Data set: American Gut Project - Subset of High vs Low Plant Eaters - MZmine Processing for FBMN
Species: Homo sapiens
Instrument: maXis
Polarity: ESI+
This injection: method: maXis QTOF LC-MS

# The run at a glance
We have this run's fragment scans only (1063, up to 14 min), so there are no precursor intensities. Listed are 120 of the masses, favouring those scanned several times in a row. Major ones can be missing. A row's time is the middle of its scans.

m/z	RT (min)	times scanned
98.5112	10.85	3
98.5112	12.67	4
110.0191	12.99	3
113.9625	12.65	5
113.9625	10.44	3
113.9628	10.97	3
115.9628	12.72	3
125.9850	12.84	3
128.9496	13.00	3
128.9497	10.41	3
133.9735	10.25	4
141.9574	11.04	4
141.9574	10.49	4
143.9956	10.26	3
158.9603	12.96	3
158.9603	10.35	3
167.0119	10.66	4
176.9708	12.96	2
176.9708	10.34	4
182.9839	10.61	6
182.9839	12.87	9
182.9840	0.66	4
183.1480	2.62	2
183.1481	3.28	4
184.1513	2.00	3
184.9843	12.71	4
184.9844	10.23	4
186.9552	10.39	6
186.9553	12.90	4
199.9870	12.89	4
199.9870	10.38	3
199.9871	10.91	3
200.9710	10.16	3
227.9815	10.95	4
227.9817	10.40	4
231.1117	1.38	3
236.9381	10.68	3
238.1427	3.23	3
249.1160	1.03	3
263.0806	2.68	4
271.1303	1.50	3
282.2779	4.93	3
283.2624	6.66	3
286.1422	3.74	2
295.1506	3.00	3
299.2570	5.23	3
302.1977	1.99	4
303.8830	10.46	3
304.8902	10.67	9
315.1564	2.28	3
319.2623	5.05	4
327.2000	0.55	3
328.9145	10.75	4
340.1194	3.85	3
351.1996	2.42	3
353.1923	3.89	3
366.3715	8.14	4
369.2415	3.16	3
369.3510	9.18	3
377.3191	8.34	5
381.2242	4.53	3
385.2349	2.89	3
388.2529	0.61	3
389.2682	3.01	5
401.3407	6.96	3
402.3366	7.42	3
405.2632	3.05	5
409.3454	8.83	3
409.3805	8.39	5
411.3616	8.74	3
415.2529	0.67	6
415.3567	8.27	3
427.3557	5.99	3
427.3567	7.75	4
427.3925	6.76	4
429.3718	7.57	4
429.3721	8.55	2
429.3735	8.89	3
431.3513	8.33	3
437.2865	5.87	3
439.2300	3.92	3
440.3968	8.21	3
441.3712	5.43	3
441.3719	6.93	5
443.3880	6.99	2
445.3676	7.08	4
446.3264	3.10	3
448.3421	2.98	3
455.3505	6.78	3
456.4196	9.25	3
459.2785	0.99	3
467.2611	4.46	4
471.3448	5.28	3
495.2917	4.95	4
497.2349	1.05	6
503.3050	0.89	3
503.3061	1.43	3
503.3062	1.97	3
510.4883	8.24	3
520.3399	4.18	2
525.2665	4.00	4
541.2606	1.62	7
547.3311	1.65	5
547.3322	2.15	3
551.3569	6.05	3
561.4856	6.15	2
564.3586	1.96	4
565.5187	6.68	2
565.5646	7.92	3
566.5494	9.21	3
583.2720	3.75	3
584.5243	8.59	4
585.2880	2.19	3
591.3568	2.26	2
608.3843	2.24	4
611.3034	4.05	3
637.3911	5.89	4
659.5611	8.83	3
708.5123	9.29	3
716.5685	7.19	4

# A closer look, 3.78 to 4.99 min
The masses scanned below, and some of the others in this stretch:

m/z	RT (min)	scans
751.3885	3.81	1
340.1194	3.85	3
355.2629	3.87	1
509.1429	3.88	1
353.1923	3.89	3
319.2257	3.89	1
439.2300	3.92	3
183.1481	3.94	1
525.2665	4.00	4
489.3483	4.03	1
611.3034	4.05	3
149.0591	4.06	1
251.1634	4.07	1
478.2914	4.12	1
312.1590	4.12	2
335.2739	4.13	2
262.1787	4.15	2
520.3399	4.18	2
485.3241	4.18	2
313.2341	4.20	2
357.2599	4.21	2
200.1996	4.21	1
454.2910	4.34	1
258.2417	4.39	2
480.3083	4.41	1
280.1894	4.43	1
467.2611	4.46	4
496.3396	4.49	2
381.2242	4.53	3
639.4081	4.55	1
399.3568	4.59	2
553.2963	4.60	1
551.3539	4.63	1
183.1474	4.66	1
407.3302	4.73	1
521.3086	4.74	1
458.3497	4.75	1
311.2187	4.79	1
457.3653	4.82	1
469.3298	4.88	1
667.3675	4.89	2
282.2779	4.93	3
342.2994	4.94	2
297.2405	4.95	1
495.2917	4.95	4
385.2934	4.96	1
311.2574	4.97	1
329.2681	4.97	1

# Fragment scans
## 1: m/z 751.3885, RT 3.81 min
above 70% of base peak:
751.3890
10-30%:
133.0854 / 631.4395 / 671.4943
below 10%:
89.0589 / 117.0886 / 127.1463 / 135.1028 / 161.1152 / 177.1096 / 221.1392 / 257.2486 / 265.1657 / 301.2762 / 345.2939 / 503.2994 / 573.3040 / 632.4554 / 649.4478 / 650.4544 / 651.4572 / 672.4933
Low-mass fragments fit 127.1463 C9H19+, 89.0589 C4H9O2+. No confident formula. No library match.

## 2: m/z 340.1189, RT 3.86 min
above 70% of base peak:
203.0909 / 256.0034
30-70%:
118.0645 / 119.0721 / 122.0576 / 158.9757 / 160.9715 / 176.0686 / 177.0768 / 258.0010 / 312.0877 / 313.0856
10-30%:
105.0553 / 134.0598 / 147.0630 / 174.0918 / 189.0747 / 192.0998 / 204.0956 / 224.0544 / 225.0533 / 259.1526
Mass differences fit C2H4 to 312.0877. Low-mass fragments fit 118.0645 C8H8N+. No confident formula. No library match.

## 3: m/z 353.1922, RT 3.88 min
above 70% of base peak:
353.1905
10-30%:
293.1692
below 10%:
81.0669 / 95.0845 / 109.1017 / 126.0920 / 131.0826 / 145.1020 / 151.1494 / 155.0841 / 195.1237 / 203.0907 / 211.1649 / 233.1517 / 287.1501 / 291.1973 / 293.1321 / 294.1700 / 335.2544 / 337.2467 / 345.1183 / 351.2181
C17H30NaO6+; most likely C17H30O6 as [M+Na]+. No structure assigned. Confidence 0.92.
Candidates for C17H30O6 [M+Na]+, with the chance of each: 11% (3,7-diacetyloxy-2,8-dimethylnonan-5-yl) acetate, CC(=O)OC(CC(OC(C)=O)C(C)C)CC(OC(C)=O)C(C)C | 11% 2,2-bis(acetyloxymethyl)nonyl acetate, CCCCCCCC(COC(C)=O)(COC(C)=O)COC(C)=O | 78% none of these
Annotated peaks: m/z 353.1905 C17H30NaO6+ (precursor) | m/z 293.1692 C15H26NaO4+ | m/z 293.1321 C14H22NaO5+ | m/z 233.1517 C15H21O2+ | m/z 211.1649 C11H24NaO2+ | m/z 203.0907 C9H15O5+ | m/z 155.0841 C12H11+ | m/z 109.1017 C8H13+ | m/z 95.0845 C7H11+

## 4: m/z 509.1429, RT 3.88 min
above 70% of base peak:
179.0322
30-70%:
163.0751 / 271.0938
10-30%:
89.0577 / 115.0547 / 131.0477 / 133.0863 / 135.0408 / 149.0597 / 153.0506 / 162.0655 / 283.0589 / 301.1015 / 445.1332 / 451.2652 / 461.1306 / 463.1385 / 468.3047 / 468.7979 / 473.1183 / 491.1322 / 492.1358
Mass differences fit H2O to 491.1322, 2 H2O to 473.1183, CH2O2 to 463.1385. Low-mass fragments fit 89.0577 C4H9O2+. Formula candidates: C28H21N4O6+ 0.15. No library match.

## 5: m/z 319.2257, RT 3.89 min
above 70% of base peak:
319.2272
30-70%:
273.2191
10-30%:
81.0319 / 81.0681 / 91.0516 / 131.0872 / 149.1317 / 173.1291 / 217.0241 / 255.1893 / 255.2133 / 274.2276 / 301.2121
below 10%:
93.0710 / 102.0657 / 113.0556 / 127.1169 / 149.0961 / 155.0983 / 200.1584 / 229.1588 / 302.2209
C20H31O3+; most likely C20H30O3 as [M+H]+. No structure assigned. Confidence 0.76.
Candidates for C20H30O3 [M+H]+, with the chance of each: 18% Isosteviol, CC12CCC3C(CCC4C(C)(C(=O)O)CCCC34C)(CC1=O)C2 | 82% none of these
Annotated peaks: m/z 319.2272 C20H31O3+ (precursor) | m/z 301.2121 C20H29O2+ | m/z 273.2191 C19H29O+ | m/z 229.1588 C16H21O+ | m/z 149.1317 C11H17+ | m/z 149.0961 C10H13O+ | m/z 81.0681 C6H9+ | m/z 81.0319 C5H5O+

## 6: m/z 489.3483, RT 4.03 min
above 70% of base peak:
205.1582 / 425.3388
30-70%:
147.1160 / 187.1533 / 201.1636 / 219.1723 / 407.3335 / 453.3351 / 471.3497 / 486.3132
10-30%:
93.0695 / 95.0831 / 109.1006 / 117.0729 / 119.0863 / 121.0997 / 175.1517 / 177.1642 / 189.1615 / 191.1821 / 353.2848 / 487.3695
Low-mass fragments fit 147.1160 C11H15+, 109.1006 C8H13+, 93.0695 C7H9+. No confident formula. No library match.

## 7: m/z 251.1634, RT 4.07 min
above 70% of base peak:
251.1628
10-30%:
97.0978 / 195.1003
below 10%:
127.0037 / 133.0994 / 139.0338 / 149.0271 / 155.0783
C15H23O3+; most likely C15H22O3 as [M+H]+. No structure assigned.

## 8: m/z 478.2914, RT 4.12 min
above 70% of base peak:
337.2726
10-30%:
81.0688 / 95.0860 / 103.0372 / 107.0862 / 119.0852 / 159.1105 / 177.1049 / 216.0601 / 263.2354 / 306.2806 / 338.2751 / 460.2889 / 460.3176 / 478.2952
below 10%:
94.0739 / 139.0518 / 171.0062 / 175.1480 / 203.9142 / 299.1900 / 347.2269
LPE 18:2, C23H44NO7P, [M+H]+; lysophosphatidylethanolamine by its class-specific fragments. Double-bond position and branching are not determined.
Annotated peaks: m/z 337.2726 C21H37O3+ | m/z 263.2354 C18H31O+ | m/z 216.0601 C5H15NO6P+ | m/z 175.1480 C13H19+ | m/z 119.0852 C9H11+ | m/z 103.0372 C4H7O3+ | m/z 95.0860 C7H11+ | m/z 81.0688 C6H9+

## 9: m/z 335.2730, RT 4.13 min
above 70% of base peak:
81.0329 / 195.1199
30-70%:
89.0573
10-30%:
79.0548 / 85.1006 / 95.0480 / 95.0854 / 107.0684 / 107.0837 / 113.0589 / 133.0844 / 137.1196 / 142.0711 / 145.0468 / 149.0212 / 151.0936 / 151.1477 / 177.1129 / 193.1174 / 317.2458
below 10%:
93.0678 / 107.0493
Low-mass fragments fit 151.1477 C11H19+, 107.0684 C4H11O3+, 107.0493 C7H7O+, 95.0854 C7H11+, 85.1006 C6H13+, 79.0548 C6H7+. No confident formula. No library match.

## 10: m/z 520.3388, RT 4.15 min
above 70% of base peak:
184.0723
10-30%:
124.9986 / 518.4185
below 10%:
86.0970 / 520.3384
[M+H]+ of LPC 18:2, C26H50NO7P (rule-based lipid annotation).
Annotated peaks: m/z 520.3384 C26H51NO7P+ (precursor) | m/z 184.0723 C5H15NO4P+ | m/z 124.9986 C2H6O4P+ | m/z 86.0970 C5H12N+

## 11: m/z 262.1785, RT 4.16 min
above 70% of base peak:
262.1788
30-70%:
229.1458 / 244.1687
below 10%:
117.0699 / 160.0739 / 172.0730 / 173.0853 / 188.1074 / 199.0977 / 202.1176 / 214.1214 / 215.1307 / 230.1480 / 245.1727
C16H24NO2+; most likely C16H23NO2 as [M+H]+. No structure assigned. Confidence 0.91.
Annotated peaks: m/z 262.1788 C16H24NO2+ (precursor) | m/z 244.1687 C16H22NO+ | m/z 214.1214 C14H16NO+ | m/z 160.0739 C10H10NO+ | m/z 117.0699 C9H9+

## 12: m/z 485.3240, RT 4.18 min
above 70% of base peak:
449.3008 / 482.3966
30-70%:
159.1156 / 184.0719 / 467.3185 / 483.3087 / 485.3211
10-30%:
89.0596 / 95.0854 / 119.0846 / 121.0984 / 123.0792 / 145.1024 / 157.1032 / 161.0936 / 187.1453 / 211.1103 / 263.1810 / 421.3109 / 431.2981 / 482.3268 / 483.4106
Mass differences fit 2 H2O to 449.3008. Low-mass fragments fit 159.1156 C12H15+, 119.0846 C9H11+, 95.0854 C7H11+, 89.0596 C4H9O2+. No confident formula. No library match.

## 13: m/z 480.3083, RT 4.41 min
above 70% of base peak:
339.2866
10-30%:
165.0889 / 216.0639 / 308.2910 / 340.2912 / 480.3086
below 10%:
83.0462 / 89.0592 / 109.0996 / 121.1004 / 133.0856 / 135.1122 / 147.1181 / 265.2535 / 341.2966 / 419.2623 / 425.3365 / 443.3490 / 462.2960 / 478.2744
[M+H]+ of LPE 18:1, C23H46NO7P (rule-based lipid annotation).
Annotated peaks: m/z 480.3086 C23H47NO7P+ (precursor) | m/z 462.2960 C23H45NO6P+ | m/z 339.2866 C21H39O3+ | m/z 308.2910 C20H38NO+ | m/z 165.0889 C10H13O2+ | m/z 133.0856 C6H13O3+ | m/z 121.1004 C9H13+ | m/z 109.0996 C8H13+ | m/z 89.0592 C4H9O2+

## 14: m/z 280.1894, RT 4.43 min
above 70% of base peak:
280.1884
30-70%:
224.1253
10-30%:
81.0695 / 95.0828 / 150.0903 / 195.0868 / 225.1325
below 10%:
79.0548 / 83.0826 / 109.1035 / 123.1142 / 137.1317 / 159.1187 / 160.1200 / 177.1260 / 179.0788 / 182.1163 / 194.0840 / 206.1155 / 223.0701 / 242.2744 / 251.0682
C16H26NO3+; most likely C16H25NO3 as [M+H]+. No structure assigned. Confidence 0.79.
Candidates for C16H25NO3 [M+H]+, with the chance of each: 23% Axomadol, COc1cccc(C2(O)CC(O)CCC2CN(C)C)c1 | 77% none of these
Annotated peaks: m/z 280.1884 C16H26NO3+ (precursor) | m/z 224.1253 C12H18NO3+ | m/z 206.1155 C12H16NO2+ | m/z 182.1163 C10H16NO2+ | m/z 177.1260 C12H17O+ | m/z 150.0903 C9H12NO+ | m/z 137.1317 C10H17+ | m/z 81.0695 C6H9+ | m/z 79.0548 C6H7+

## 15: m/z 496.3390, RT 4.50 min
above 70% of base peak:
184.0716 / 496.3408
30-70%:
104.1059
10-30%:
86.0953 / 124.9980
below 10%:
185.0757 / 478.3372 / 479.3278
[M+H]+ of LPC 16:0, C24H50NO7P (rule-based lipid annotation). Branching and the place of the chain on the backbone are not determined.
Annotated peaks: m/z 496.3408 C24H51NO7P+ (precursor) | m/z 184.0716 C5H15NO4P+ | m/z 124.9980 C2H6O4P+ | m/z 104.1059 C5H14NO+ | m/z 86.0953 C5H12N+

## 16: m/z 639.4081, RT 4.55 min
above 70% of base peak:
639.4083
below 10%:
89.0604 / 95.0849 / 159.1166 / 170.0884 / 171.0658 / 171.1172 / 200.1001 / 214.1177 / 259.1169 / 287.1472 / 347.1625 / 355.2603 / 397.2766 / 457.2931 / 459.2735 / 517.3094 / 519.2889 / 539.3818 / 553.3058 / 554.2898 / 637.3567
Low-mass fragments fit 159.1166 C12H15+, 95.0849 C7H11+, 89.0604 C4H9O2+. No confident formula. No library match.

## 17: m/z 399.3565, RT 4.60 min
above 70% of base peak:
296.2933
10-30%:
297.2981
Likely pendecamaine, CCCCCCCCCCCCCCCC(=O)NCCC[N+](C)(C)CC(=O)[O-] or a close isomer (C23H46N2O3, [M+H]+). Confidence 0.80. Class: Carboxylic acids and derivatives.
Annotated peaks: m/z 296.2933 C19H38NO+

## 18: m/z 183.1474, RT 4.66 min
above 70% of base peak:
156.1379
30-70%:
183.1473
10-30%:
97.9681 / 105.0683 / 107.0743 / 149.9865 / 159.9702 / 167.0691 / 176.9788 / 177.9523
Low-mass fragments fit 156.1379 C9H18NO+. Formula candidates: C10H19N2O+ 0.18. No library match.

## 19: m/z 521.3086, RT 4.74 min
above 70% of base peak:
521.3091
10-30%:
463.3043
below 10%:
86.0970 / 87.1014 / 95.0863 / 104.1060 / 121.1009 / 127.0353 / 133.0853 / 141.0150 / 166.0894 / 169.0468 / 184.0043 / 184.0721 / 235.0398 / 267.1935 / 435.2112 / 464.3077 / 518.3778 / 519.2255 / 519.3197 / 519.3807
Low-mass fragments fit 121.1009 C9H13+, 104.1060 C5H14NO+, 86.0970 C5H12N+. No confident formula. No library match.

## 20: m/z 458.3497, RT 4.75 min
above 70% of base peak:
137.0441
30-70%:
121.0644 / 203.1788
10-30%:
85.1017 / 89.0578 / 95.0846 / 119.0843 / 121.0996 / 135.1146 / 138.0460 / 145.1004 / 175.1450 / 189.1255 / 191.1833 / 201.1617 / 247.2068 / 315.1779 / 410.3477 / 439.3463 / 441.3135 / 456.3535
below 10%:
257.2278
Low-mass fragments fit 145.1004 C11H13+, 95.0846 C7H11+, 89.0578 C4H9O2+, 85.1017 C6H13+. No confident formula. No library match.

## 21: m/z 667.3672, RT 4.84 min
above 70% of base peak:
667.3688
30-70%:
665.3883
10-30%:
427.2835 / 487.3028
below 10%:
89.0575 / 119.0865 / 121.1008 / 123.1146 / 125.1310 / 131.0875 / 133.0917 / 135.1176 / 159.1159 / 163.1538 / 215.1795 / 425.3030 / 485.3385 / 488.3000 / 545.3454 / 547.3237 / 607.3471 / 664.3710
Mass differences fit C2H4O2 to 607.3471, C6H12O6 to 487.3028. Low-mass fragments fit 163.1538 C6H19N4O+, 159.1159 C12H15+, 125.1310 C9H17+, 121.1008 C9H13+. No confident formula. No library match.

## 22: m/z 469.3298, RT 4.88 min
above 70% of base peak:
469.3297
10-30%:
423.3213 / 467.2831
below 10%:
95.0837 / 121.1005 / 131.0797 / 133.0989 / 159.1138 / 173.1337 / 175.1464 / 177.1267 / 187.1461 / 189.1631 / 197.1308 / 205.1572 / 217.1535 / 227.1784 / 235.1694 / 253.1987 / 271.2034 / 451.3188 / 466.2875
Ion formula C30H45O4+; adduct and structure open. Confidence 0.98.
Annotated peaks: m/z 469.3297 C30H45O4+ (precursor) | m/z 451.3188 C30H43O3+ | m/z 423.3213 C29H43O2+ | m/z 271.2034 C19H27O+ | m/z 235.1694 C15H23O2+ | m/z 227.1784 C17H23+ | m/z 205.1572 C14H21O+ | m/z 197.1308 C15H17+ | m/z 189.1631 C14H21+ | m/z 187.1461 C14H19+ | m/z 177.1267 C12H17O+ | m/z 175.1464 C13H19+ | m/z 133.0989 C10H13+ | m/z 121.1005 C9H13+ | m/z 95.0837 C7H11+

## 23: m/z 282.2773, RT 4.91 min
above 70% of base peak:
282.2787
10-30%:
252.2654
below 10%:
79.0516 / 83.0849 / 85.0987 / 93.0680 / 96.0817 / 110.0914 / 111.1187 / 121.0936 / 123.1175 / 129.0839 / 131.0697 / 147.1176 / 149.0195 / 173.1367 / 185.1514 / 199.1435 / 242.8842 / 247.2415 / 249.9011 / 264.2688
Ion formula C18H36NO+; adduct and structure open.

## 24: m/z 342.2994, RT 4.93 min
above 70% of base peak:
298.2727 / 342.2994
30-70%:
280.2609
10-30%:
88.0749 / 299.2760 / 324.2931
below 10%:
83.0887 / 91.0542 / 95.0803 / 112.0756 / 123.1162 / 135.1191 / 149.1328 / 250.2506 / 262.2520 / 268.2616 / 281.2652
C20H40NO3+; most likely C20H39NO3 as [M+H]+. No structure assigned. Confidence 0.82.
Candidates for C20H39NO3 [M+H]+, with the chance of each: 7% 4-(2-aminoethyl)-2-(1-hydroxyethyl)hexadec-9-enoic acid, CCCCCCC=CCCCCC(CCN)CC(C(=O)O)C(C)O | 5% CCCCCCC=CCCCC(CCC(C(=O)O)C(C)O)CNC | 88% none of these
Annotated peaks: m/z 342.2994 C20H40NO3+ (precursor) | m/z 298.2727 C18H36NO2+ | m/z 280.2609 C18H34NO+ | m/z 268.2616 C17H34NO+ | m/z 262.2520 C18H32N+ | m/z 250.2506 C17H32N+ | m/z 123.1162 C9H15+ | m/z 112.0756 C6H10NO+ | m/z 91.0542 C7H7+ | m/z 88.0749 C4H10NO+

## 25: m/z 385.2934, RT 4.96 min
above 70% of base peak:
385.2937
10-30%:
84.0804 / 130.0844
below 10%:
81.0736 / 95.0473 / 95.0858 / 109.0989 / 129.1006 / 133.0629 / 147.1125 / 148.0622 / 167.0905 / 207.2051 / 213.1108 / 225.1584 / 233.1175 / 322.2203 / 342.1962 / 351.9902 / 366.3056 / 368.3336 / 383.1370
Low-mass fragments fit 95.0858 C7H11+, 84.0804 C5H10N+. No confident formula. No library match.

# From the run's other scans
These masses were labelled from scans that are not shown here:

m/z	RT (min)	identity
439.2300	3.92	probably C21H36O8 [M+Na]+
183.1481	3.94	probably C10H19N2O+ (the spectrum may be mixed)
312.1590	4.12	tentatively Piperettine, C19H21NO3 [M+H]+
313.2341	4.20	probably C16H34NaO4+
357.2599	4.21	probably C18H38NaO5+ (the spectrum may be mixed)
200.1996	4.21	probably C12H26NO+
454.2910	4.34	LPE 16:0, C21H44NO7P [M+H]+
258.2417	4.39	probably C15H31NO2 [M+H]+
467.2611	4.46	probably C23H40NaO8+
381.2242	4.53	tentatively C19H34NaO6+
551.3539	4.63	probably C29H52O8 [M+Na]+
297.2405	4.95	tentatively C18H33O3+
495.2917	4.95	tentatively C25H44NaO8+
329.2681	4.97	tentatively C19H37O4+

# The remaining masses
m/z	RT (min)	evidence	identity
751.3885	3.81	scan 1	unassigned
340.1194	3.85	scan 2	unassigned
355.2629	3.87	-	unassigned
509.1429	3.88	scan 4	unassigned
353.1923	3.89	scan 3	probably C17H30O6 [M+Na]+
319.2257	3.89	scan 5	probably C20H30O3 [M+H]+
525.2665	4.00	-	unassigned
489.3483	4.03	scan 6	unassigned
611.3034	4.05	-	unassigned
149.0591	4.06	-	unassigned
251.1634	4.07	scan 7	probably C15H22O3 [M+H]+
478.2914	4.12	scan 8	LPE 18:2, C23H44NO7P [M+H]+
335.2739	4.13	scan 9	unassigned
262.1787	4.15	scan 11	probably C16H23NO2 [M+H]+
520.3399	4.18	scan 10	LPC 18:2, C26H50NO7P [M+H]+
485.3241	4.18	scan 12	unassigned
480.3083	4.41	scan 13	LPE 18:1, C23H46NO7P [M+H]+
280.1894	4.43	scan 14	probably C16H25NO3 [M+H]+
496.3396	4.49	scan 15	LPC 16:0, C24H50NO7P [M+H]+
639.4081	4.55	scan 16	unassigned
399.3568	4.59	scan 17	likely pendecamaine or an isomer, C23H46N2O3 [M+H]+, usually a lab contaminant
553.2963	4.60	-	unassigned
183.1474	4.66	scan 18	unassigned
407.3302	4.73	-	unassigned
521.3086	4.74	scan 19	unassigned
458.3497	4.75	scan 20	unassigned
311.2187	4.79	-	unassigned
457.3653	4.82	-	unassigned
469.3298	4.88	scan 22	C30H45O4+
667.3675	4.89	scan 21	unassigned
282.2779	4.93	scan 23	probably C18H36NO+
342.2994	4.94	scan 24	probably C20H39NO3 [M+H]+
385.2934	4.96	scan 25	unassigned
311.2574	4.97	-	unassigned